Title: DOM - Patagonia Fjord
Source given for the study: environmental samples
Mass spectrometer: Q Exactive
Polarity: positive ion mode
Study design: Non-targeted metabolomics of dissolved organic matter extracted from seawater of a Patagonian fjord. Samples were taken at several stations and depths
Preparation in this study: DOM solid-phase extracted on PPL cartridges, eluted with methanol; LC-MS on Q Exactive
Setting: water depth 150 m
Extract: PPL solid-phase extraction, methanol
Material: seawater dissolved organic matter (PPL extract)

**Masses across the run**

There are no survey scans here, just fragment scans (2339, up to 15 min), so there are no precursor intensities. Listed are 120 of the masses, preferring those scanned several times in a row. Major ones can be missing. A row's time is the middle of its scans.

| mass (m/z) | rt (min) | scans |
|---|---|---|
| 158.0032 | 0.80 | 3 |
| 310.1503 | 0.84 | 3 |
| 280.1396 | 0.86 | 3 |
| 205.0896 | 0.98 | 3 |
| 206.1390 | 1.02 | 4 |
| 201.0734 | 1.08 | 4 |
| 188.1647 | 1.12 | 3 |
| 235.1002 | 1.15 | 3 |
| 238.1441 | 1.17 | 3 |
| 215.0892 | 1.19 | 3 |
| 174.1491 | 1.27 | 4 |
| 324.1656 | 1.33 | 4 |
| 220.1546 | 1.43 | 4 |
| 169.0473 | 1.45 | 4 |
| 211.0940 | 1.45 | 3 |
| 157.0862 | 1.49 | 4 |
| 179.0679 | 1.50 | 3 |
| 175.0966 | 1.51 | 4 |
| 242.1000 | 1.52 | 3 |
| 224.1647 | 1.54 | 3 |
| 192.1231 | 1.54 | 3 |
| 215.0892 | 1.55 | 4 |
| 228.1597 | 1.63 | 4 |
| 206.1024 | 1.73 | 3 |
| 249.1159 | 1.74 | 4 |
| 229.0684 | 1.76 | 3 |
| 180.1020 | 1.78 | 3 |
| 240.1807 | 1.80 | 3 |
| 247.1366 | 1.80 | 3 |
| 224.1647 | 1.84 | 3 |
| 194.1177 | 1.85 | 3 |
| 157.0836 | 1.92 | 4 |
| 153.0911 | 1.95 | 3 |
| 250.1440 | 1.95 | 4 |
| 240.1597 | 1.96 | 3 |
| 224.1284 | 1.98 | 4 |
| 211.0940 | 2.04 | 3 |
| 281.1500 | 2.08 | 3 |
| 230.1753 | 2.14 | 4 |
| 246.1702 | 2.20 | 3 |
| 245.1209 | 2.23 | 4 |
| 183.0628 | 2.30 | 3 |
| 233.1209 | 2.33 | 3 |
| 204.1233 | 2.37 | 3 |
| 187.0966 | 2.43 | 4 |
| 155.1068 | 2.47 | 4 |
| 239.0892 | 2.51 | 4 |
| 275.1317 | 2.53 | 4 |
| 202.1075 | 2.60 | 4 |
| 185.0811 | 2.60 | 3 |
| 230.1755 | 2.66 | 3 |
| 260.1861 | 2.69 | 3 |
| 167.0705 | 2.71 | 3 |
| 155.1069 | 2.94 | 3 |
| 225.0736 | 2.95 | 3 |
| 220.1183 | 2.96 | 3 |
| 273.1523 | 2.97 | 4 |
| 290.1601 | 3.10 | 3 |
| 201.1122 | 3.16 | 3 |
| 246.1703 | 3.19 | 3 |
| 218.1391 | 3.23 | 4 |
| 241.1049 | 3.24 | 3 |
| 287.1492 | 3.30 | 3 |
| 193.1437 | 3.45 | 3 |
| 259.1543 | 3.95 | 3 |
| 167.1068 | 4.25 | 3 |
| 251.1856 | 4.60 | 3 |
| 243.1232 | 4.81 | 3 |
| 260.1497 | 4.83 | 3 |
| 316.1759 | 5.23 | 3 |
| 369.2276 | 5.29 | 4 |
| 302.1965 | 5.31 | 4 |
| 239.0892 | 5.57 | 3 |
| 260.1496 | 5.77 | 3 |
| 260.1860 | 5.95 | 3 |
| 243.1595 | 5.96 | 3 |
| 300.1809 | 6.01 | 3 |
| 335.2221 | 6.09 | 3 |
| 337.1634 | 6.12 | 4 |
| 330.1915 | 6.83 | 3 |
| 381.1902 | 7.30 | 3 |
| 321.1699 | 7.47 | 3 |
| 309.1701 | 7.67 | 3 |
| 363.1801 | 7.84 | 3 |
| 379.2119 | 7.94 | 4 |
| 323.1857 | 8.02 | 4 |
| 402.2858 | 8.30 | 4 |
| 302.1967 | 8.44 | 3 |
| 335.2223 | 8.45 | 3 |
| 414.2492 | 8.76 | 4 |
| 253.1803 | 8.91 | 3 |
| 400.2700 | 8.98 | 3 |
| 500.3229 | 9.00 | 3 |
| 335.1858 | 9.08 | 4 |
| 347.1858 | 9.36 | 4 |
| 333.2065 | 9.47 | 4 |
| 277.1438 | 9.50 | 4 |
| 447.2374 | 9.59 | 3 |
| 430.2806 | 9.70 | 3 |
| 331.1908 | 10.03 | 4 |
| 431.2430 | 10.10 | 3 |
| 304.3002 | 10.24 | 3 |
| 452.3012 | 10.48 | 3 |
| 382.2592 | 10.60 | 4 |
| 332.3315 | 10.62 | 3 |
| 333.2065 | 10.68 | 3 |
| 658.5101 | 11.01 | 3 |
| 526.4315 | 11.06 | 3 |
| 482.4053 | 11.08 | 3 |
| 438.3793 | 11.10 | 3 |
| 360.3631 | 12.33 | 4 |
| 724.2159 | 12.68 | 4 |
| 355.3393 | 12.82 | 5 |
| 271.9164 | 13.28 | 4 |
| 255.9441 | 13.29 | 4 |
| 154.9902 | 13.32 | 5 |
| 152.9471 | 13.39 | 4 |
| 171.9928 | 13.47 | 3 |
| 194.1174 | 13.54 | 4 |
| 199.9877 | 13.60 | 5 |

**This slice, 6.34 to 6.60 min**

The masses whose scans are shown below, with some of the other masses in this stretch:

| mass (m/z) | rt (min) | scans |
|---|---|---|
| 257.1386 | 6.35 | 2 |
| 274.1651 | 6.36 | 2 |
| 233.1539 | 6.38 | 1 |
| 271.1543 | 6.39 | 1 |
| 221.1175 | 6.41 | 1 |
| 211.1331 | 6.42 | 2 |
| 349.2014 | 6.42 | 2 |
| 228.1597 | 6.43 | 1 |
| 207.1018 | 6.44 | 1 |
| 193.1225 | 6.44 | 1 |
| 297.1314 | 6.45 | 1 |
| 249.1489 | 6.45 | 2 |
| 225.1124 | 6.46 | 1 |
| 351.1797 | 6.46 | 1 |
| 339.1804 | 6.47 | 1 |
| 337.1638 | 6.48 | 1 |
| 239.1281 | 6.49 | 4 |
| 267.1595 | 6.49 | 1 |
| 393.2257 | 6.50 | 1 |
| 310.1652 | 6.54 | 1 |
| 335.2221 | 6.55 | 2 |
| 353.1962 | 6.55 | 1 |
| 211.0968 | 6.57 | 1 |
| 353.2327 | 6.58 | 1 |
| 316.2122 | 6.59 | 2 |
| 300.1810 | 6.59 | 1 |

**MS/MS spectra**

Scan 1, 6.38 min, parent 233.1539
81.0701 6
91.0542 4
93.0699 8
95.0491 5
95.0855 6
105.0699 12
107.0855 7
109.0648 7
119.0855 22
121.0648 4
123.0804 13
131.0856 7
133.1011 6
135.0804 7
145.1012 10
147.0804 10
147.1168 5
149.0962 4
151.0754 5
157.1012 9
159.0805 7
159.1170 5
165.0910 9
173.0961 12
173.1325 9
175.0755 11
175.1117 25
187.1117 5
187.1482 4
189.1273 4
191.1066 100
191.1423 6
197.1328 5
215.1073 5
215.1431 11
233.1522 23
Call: The ion is C15H21O2+.
Peak assignments:
  m/z 81.0701 C6H9+
  m/z 91.0542 C7H7+
  m/z 93.0699 C7H9+
  m/z 95.0491 C6H7O+
  m/z 95.0855 C7H11+
  m/z 105.0699 C8H9+
  m/z 107.0855 C8H11+
  m/z 109.0648 C7H9O+
  m/z 119.0855 C9H11+
  m/z 131.0856 C10H11+
  m/z 147.0804 C10H11O+
  m/z 147.1168 C11H15+
  m/z 151.0754 C9H11O2+
  m/z 157.1012 C12H13+
  m/z 159.0805 C11H11O+
  m/z 159.1170 C12H15+
  m/z 173.0961 C12H13O+
  m/z 173.1325 C13H17+
  m/z 175.0755 C11H11O2+
  m/z 175.1117 C12H15O+
  m/z 187.1117 C13H15O+
  m/z 191.1066 C12H15O2+
  m/z 191.1423 C13H19O+
  m/z 197.1328 C15H17+
  m/z 215.1431 C15H19O+
  m/z 233.1522 C15H21O2+ precursor

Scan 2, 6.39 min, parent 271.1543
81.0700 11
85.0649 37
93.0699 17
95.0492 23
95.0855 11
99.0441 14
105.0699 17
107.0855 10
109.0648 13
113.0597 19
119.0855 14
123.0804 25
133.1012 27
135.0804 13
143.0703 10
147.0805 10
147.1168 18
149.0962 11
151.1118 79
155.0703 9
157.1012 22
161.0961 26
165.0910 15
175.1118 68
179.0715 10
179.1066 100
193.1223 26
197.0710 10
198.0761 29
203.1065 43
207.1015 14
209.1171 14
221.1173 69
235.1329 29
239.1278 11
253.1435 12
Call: The ion is C14H23O5+.
Peak assignments:
  m/z 81.0700 C6H9+
  m/z 85.0649 C5H9O+
  m/z 93.0699 C7H9+
  m/z 95.0492 C6H7O+
  m/z 95.0855 C7H11+
  m/z 99.0441 C5H7O2+
  m/z 105.0699 C8H9+
  m/z 107.0855 C8H11+
  m/z 109.0648 C7H9O+
  m/z 113.0597 C6H9O2+
  m/z 119.0855 C9H11+
  m/z 143.0703 C7H11O3+
  m/z 147.0805 C10H11O+
  m/z 147.1168 C11H15+
  m/z 151.1118 C10H15O+
  m/z 155.0703 C8H11O3+
  m/z 157.1012 C12H13+
  m/z 161.0961 C11H13O+
  m/z 175.1118 C12H15O+
  m/z 179.1066 C11H15O2+
  m/z 193.1223 C12H17O2+
  m/z 203.1065 C13H15O2+
  m/z 207.1015 C12H15O3+
  m/z 209.1171 C12H17O3+
  m/z 221.1173 C13H17O3+
  m/z 235.1329 C14H19O3+
  m/z 239.1278 C13H19O4+
  m/z 253.1435 C14H21O4+

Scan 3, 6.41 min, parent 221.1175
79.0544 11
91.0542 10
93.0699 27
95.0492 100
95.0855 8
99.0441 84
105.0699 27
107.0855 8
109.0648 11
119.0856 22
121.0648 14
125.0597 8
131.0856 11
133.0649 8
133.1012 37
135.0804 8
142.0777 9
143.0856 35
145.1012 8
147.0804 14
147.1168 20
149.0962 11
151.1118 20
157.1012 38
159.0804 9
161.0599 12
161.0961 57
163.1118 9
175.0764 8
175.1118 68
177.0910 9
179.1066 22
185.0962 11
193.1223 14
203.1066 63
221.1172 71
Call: The ion is C13H17O3+.
Peak assignments:
  m/z 79.0544 C6H7+
  m/z 91.0542 C7H7+
  m/z 93.0699 C7H9+
  m/z 95.0492 C6H7O+
  m/z 95.0855 C7H11+
  m/z 99.0441 C5H7O2+
  m/z 105.0699 C8H9+
  m/z 107.0855 C8H11+
  m/z 109.0648 C7H9O+
  m/z 119.0856 C9H11+
  m/z 131.0856 C10H11+
  m/z 133.0649 C9H9O+
  m/z 143.0856 C11H11+
  m/z 147.0804 C10H11O+
  m/z 147.1168 C11H15+
  m/z 151.1118 C10H15O+
  m/z 157.1012 C12H13+
  m/z 159.0804 C11H11O+
  m/z 161.0599 C10H9O2+
  m/z 161.0961 C11H13O+
  m/z 163.1118 C11H15O+
  m/z 175.1118 C12H15O+
  m/z 177.0910 C11H13O2+
  m/z 179.1066 C11H15O2+
  m/z 185.0962 C13H13O+
  m/z 193.1223 C12H17O2+
  m/z 203.1066 C13H15O2+
  m/z 221.1172 C13H17O3+ precursor

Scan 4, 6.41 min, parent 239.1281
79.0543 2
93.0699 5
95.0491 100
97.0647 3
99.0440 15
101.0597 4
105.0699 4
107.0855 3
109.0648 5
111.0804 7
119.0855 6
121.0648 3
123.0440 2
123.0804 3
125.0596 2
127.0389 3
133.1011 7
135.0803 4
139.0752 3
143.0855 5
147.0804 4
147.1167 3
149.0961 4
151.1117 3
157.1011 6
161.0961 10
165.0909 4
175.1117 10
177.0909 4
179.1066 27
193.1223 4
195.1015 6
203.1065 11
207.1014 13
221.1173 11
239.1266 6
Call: The ion is C13H19O4+.
Peak assignments:
  m/z 93.0699 C7H9+
  m/z 95.0491 C6H7O+
  m/z 99.0440 C5H7O2+
  m/z 105.0699 C8H9+
  m/z 109.0648 C7H9O+
  m/z 111.0804 C7H11O+
  m/z 119.0855 C9H11+
  m/z 143.0855 C11H11+
  m/z 147.0804 C10H11O+
  m/z 157.1011 C12H13+
  m/z 161.0961 C11H13O+
  m/z 175.1117 C12H15O+
  m/z 177.0909 C11H13O2+
  m/z 179.1066 C11H15O2+
  m/z 193.1223 C12H17O2+
  m/z 195.1015 C11H15O3+
  m/z 203.1065 C13H15O2+
  m/z 207.1014 C12H15O3+
  m/z 221.1173 C13H17O3+
  m/z 239.1266 C13H19O4+ precursor

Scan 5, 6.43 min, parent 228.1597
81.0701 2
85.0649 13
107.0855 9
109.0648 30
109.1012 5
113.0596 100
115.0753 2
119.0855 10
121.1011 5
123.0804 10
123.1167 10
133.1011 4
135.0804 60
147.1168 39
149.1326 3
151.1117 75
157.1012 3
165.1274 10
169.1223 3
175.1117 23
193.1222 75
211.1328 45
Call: The ion is C12H22NO3+.
Peak assignments:
  m/z 85.0649 C5H9O+
  m/z 107.0855 C8H11+
  m/z 109.0648 C7H9O+
  m/z 109.1012 C8H13+
  m/z 113.0596 C6H9O2+
  m/z 119.0855 C9H11+
  m/z 123.1167 C9H15+
  m/z 147.1168 C11H15+
  m/z 151.1117 C10H15O+
  m/z 165.1274 C11H17O+
  m/z 175.1117 C12H15O+
  m/z 193.1222 C12H17O2+
  m/z 211.1328 C12H19O3+

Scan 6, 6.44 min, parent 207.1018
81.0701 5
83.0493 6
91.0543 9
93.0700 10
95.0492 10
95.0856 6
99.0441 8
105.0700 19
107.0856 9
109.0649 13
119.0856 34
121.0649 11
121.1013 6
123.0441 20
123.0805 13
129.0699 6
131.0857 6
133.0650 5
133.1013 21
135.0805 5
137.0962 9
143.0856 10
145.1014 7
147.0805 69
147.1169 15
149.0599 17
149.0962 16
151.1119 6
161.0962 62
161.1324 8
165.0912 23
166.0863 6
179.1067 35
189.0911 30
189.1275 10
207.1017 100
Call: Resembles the [M+H]+ spectrum of Eremofortin B (CC(C)=C1CC2(C)C(=CC1=O)C1OC1C(O)C2C, m/z 249.1485); the precursor differs by -C3H6. That gives C12H14O3 ([M+H]+). The formula is firmer than the structure.
Peak assignments:
  m/z 81.0701 C6H9+
  m/z 91.0543 C7H7+
  m/z 93.0700 C7H9+
  m/z 95.0492 C6H7O+
  m/z 95.0856 C7H11+
  m/z 105.0700 C8H9+
  m/z 107.0856 C8H11+
  m/z 109.0649 C7H9O+
  m/z 119.0856 C9H11+
  m/z 131.0857 C10H11+
  m/z 133.0650 C9H9O+
  m/z 137.0962 C9H13O+
  m/z 143.0856 C11H11+
  m/z 147.0805 C10H11O+
  m/z 149.0599 C9H9O2+
  m/z 151.1119 C10H15O+
  m/z 161.0962 C11H13O+
  m/z 179.1067 C11H15O2+
  m/z 207.1017 C12H15O3+ precursor

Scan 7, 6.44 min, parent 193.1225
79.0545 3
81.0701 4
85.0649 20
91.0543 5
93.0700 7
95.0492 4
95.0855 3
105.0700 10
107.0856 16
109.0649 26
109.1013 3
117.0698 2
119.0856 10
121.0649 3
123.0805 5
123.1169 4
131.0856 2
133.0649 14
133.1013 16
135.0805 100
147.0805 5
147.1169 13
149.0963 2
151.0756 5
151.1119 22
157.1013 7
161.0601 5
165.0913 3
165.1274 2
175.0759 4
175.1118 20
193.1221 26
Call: The ion is C12H17O2+.
Peak assignments:
  m/z 85.0649 C5H9O+
  m/z 91.0543 C7H7+
  m/z 93.0700 C7H9+
  m/z 95.0492 C6H7O+
  m/z 105.0700 C8H9+
  m/z 107.0856 C8H11+
  m/z 109.0649 C7H9O+
  m/z 119.0856 C9H11+
  m/z 123.1169 C9H15+
  m/z 133.0649 C9H9O+
  m/z 147.0805 C10H11O+
  m/z 147.1169 C11H15+
  m/z 151.0756 C9H11O2+
  m/z 151.1119 C10H15O+
  m/z 157.1013 C12H13+
  m/z 175.1118 C12H15O+
  m/z 193.1221 C12H17O2+ precursor

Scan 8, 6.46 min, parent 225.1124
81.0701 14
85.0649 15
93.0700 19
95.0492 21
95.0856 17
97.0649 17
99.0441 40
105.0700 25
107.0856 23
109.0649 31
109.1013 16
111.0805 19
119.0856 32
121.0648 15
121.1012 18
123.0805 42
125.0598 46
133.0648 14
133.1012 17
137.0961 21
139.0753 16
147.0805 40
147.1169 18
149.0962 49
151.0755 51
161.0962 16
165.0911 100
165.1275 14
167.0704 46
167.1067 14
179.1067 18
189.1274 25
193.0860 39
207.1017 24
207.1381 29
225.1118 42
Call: C12H17O4+; most likely C12H16O4 as [M+H]+. No structure assigned.
Peak assignments:
  m/z 81.0701 C6H9+
  m/z 85.0649 C5H9O+
  m/z 93.0700 C7H9+
  m/z 95.0492 C6H7O+
  m/z 95.0856 C7H11+
  m/z 97.0649 C6H9O+
  m/z 99.0441 C5H7O2+
  m/z 105.0700 C8H9+
  m/z 107.0856 C8H11+
  m/z 109.0649 C7H9O+
  m/z 109.1013 C8H13+
  m/z 111.0805 C7H11O+
  m/z 119.0856 C9H11+
  m/z 133.0648 C9H9O+
  m/z 137.0961 C9H13O+
  m/z 139.0753 C8H11O2+
  m/z 147.0805 C10H11O+
  m/z 147.1169 C11H15+
  m/z 151.0755 C9H11O2+
  m/z 161.0962 C11H13O+
  m/z 167.0704 C9H11O3+
  m/z 167.1067 C10H15O2+
  m/z 179.1067 C11H15O2+
  m/z 193.0860 C11H13O3+
  m/z 207.1017 C12H15O3+
  m/z 225.1118 C12H17O4+ precursor

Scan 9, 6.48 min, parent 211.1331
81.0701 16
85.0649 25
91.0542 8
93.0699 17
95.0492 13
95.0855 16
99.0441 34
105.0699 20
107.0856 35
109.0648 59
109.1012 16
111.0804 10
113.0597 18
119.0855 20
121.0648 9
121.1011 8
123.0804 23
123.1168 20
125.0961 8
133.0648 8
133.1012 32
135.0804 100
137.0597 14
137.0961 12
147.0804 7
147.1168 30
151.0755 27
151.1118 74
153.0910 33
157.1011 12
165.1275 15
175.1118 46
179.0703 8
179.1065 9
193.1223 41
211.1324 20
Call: The ion is C12H19O3+.
Peak assignments:
  m/z 81.0701 C6H9+
  m/z 85.0649 C5H9O+
  m/z 91.0542 C7H7+
  m/z 93.0699 C7H9+
  m/z 95.0492 C6H7O+
  m/z 95.0855 C7H11+
  m/z 99.0441 C5H7O2+
  m/z 105.0699 C8H9+
  m/z 107.0856 C8H11+
  m/z 109.0648 C7H9O+
  m/z 109.1012 C8H13+
  m/z 111.0804 C7H11O+
  m/z 113.0597 C6H9O2+
  m/z 119.0855 C9H11+
  m/z 123.1168 C9H15+
  m/z 125.0961 C8H13O+
  m/z 133.0648 C9H9O+
  m/z 137.0597 C8H9O2+
  m/z 137.0961 C9H13O+
  m/z 147.0804 C10H11O+
  m/z 147.1168 C11H15+
  m/z 151.0755 C9H11O2+
  m/z 151.1118 C10H15O+
  m/z 153.0910 C9H13O2+
  m/z 157.1011 C12H13+
  m/z 165.1275 C11H17O+
  m/z 175.1118 C12H15O+
  m/z 179.1065 C11H15O2+
  m/z 193.1223 C12H17O2+
  m/z 211.1324 C12H19O3+ precursor

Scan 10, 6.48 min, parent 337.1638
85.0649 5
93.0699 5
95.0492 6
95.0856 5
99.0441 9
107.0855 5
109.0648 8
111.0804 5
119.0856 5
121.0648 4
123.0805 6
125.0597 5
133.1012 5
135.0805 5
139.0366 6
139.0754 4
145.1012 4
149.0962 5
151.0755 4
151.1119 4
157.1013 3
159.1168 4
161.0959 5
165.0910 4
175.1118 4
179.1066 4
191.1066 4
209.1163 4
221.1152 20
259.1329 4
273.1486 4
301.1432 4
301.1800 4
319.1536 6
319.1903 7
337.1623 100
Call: Losses from the precursor: H2O to 319.1536, 2 H2O to 301.1432, C6H10O4 to 191.1066, C6H10O5 to 175.1118. Small ions: 159.1168 C12H15+, 157.1013 C12H13+, 151.1119 C10H15O+, 151.0755 C9H11O2+, 139.0754 C8H11O2+, 119.0856 C9H11+, 111.0804 C7H11O+, 109.0648 C7H9O+, 107.0855 C8H11+, 99.0441 C5H7O2+, 95.0856 C7H11+, 95.0492 C6H7O+, 93.0699 C7H9+, 85.0649 C5H9O+.

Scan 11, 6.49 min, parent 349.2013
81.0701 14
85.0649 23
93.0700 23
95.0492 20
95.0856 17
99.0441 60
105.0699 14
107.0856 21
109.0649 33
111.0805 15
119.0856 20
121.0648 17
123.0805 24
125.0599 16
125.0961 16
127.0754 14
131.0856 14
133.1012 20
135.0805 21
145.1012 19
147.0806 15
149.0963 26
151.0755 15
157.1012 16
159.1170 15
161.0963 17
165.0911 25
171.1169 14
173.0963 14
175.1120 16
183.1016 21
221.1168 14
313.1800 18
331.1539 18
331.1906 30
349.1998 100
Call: The ion is C20H29O5+.
Peak assignments:
  m/z 81.0701 C6H9+
  m/z 85.0649 C5H9O+
  m/z 93.0700 C7H9+
  m/z 95.0492 C6H7O+
  m/z 95.0856 C7H11+
  m/z 99.0441 C5H7O2+
  m/z 105.0699 C8H9+
  m/z 107.0856 C8H11+
  m/z 109.0649 C7H9O+
  m/z 111.0805 C7H11O+
  m/z 119.0856 C9H11+
  m/z 125.0961 C8H13O+
  m/z 127.0754 C7H11O2+
  m/z 131.0856 C10H11+
  m/z 147.0806 C10H11O+
  m/z 151.0755 C9H11O2+
  m/z 157.1012 C12H13+
  m/z 159.1170 C12H15+
  m/z 161.0963 C11H13O+
  m/z 171.1169 C13H15+
  m/z 173.0963 C12H13O+
  m/z 175.1120 C12H15O+
  m/z 183.1016 C10H15O3+
  m/z 221.1168 C13H17O3+
  m/z 313.1800 C20H25O3+
  m/z 331.1906 C20H27O4+
  m/z 349.1998 C20H29O5+ precursor

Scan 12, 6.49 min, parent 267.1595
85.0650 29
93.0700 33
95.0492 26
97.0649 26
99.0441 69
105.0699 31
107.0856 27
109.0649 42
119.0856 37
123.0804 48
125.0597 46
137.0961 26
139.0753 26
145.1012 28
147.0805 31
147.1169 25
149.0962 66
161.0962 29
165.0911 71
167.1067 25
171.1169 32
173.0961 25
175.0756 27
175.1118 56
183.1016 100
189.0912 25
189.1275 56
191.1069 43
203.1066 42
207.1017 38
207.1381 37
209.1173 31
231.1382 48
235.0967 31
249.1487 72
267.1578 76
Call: The ion is C15H23O4+.
Peak assignments:
  m/z 85.0650 C5H9O+
  m/z 93.0700 C7H9+
  m/z 95.0492 C6H7O+
  m/z 97.0649 C6H9O+
  m/z 99.0441 C5H7O2+
  m/z 105.0699 C8H9+
  m/z 107.0856 C8H11+
  m/z 109.0649 C7H9O+
  m/z 119.0856 C9H11+
  m/z 137.0961 C9H13O+
  m/z 139.0753 C8H11O2+
  m/z 147.0805 C10H11O+
  m/z 147.1169 C11H15+
  m/z 161.0962 C11H13O+
  m/z 167.1067 C10H15O2+
  m/z 171.1169 C13H15+
  m/z 173.0961 C12H13O+
  m/z 175.1118 C12H15O+
  m/z 183.1016 C10H15O3+
  m/z 189.0912 C12H13O2+
  m/z 189.1275 C13H17O+
  m/z 191.1069 C12H15O2+
  m/z 203.1066 C13H15O2+
  m/z 207.1017 C12H15O3+
  m/z 207.1381 C13H19O2+
  m/z 209.1173 C12H17O3+
  m/z 231.1382 C15H19O2+
  m/z 249.1487 C15H21O3+
  m/z 267.1578 C15H23O4+ precursor

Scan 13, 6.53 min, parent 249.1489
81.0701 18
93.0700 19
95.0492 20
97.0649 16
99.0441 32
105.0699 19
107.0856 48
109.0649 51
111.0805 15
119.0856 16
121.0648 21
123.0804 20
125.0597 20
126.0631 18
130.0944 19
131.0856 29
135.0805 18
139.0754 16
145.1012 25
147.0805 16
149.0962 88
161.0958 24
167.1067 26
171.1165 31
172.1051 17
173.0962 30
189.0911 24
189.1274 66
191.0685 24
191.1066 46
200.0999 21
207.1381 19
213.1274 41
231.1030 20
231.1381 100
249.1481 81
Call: The ion is C15H21O3+.
Peak assignments:
  m/z 81.0701 C6H9+
  m/z 93.0700 C7H9+
  m/z 95.0492 C6H7O+
  m/z 97.0649 C6H9O+
  m/z 99.0441 C5H7O2+
  m/z 105.0699 C8H9+
  m/z 107.0856 C8H11+
  m/z 109.0649 C7H9O+
  m/z 111.0805 C7H11O+
  m/z 119.0856 C9H11+
  m/z 131.0856 C10H11+
  m/z 139.0754 C8H11O2+
  m/z 147.0805 C10H11O+
  m/z 161.0958 C11H13O+
  m/z 167.1067 C10H15O2+
  m/z 171.1165 C13H15+
  m/z 173.0962 C12H13O+
  m/z 189.0911 C12H13O2+
  m/z 189.1274 C13H17O+
  m/z 191.1066 C12H15O2+
  m/z 207.1381 C13H19O2+
  m/z 213.1274 C15H17O+
  m/z 231.1381 C15H19O2+
  m/z 249.1481 C15H21O3+ precursor

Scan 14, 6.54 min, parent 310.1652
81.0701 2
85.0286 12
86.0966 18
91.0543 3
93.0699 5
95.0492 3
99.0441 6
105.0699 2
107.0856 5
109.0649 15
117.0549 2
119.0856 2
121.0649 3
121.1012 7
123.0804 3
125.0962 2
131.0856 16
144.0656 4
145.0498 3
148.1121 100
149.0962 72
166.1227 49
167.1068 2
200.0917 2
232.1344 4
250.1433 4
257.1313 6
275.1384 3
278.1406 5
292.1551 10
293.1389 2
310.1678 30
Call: The ion is C16H24NO5+.
Peak assignments:
  m/z 85.0286 C4H5O2+
  m/z 86.0966 C5H12N+
  m/z 93.0699 C7H9+
  m/z 99.0441 C5H7O2+
  m/z 107.0856 C8H11+
  m/z 109.0649 C7H9O+
  m/z 131.0856 C10H11+
  m/z 144.0656 C6H10NO3+
  m/z 148.1121 C10H14N+
  m/z 166.1227 C10H16NO+
  m/z 292.1551 C16H22NO4+
  m/z 310.1678 C16H24NO5+ precursor

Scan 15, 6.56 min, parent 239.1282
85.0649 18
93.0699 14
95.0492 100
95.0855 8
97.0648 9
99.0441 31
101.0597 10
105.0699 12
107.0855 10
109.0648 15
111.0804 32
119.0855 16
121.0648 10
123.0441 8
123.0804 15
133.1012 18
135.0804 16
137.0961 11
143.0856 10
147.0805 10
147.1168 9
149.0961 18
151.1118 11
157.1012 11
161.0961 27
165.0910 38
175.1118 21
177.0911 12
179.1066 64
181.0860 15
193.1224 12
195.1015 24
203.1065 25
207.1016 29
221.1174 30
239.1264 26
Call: The ion is C13H19O4+.
Peak assignments:
  m/z 85.0649 C5H9O+
  m/z 93.0699 C7H9+
  m/z 95.0492 C6H7O+
  m/z 95.0855 C7H11+
  m/z 97.0648 C6H9O+
  m/z 99.0441 C5H7O2+
  m/z 101.0597 C5H9O2+
  m/z 105.0699 C8H9+
  m/z 107.0855 C8H11+
  m/z 109.0648 C7H9O+
  m/z 111.0804 C7H11O+
  m/z 119.0855 C9H11+
  m/z 123.0441 C7H7O2+
  m/z 137.0961 C9H13O+
  m/z 143.0856 C11H11+
  m/z 147.0805 C10H11O+
  m/z 147.1168 C11H15+
  m/z 151.1118 C10H15O+
  m/z 157.1012 C12H13+
  m/z 161.0961 C11H13O+
  m/z 175.1118 C12H15O+
  m/z 177.0911 C11H13O2+
  m/z 179.1066 C11H15O2+
  m/z 181.0860 C10H13O3+
  m/z 193.1224 C12H17O2+
  m/z 195.1015 C11H15O3+
  m/z 203.1065 C13H15O2+
  m/z 207.1016 C12H15O3+
  m/z 221.1174 C13H17O3+
  m/z 239.1264 C13H19O4+ precursor

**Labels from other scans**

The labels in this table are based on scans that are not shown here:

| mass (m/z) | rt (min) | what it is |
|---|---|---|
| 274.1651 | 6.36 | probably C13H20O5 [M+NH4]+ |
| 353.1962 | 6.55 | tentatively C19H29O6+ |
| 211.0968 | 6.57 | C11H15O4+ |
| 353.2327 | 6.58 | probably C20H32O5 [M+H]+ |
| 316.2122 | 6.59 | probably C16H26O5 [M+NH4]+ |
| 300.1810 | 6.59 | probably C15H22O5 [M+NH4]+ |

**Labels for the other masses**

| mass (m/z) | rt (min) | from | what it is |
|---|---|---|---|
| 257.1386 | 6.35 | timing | probably [M+H]+ of the molecule that gives 274.1651 (C13H20O5) |
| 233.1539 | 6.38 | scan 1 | C15H21O2+ |
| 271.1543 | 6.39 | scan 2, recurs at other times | C14H23O5+ (perhaps background, or a peak's tail) |
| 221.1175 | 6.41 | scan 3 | C13H17O3+ |
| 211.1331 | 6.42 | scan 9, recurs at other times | C12H19O3+ (perhaps background, or a peak's tail) |
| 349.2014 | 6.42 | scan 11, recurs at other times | C20H29O5+ (perhaps background, or a peak's tail) |
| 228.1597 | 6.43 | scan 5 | C12H22NO3+ |
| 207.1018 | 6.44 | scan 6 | probably C12H14O3 [M+H]+ |
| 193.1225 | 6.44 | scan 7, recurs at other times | C12H17O2+ (perhaps background, or a peak's tail) |
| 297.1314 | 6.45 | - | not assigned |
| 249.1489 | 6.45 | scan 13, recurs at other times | C15H21O3+ (perhaps background, or a peak's tail) |
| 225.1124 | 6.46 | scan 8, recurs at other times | probably C12H16O4 [M+H]+ (perhaps background, or a peak's tail) |
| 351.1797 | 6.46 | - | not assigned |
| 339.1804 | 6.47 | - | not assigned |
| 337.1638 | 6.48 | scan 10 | not assigned |
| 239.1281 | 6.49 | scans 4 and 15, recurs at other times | C13H19O4+ (perhaps background, or a peak's tail) |
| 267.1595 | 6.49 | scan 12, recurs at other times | C15H23O4+ (perhaps background, or a peak's tail) |
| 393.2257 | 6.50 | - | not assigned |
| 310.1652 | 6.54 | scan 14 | C16H24NO5+ |
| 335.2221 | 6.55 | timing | probably [M+H-H2O]+ of the molecule that gives 353.2327 (C20H32O5) |

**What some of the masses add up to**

- At 6.36 min, 2 masses probably come from one molecule, C13H20O5: 274.1651 [M+NH4]+ and 257.1386 [M+H]+.
- At 6.58 min, 2 masses probably come from one molecule, C20H32O5: 353.2327 [M+H]+ and 335.2221 [M+H-H2O]+.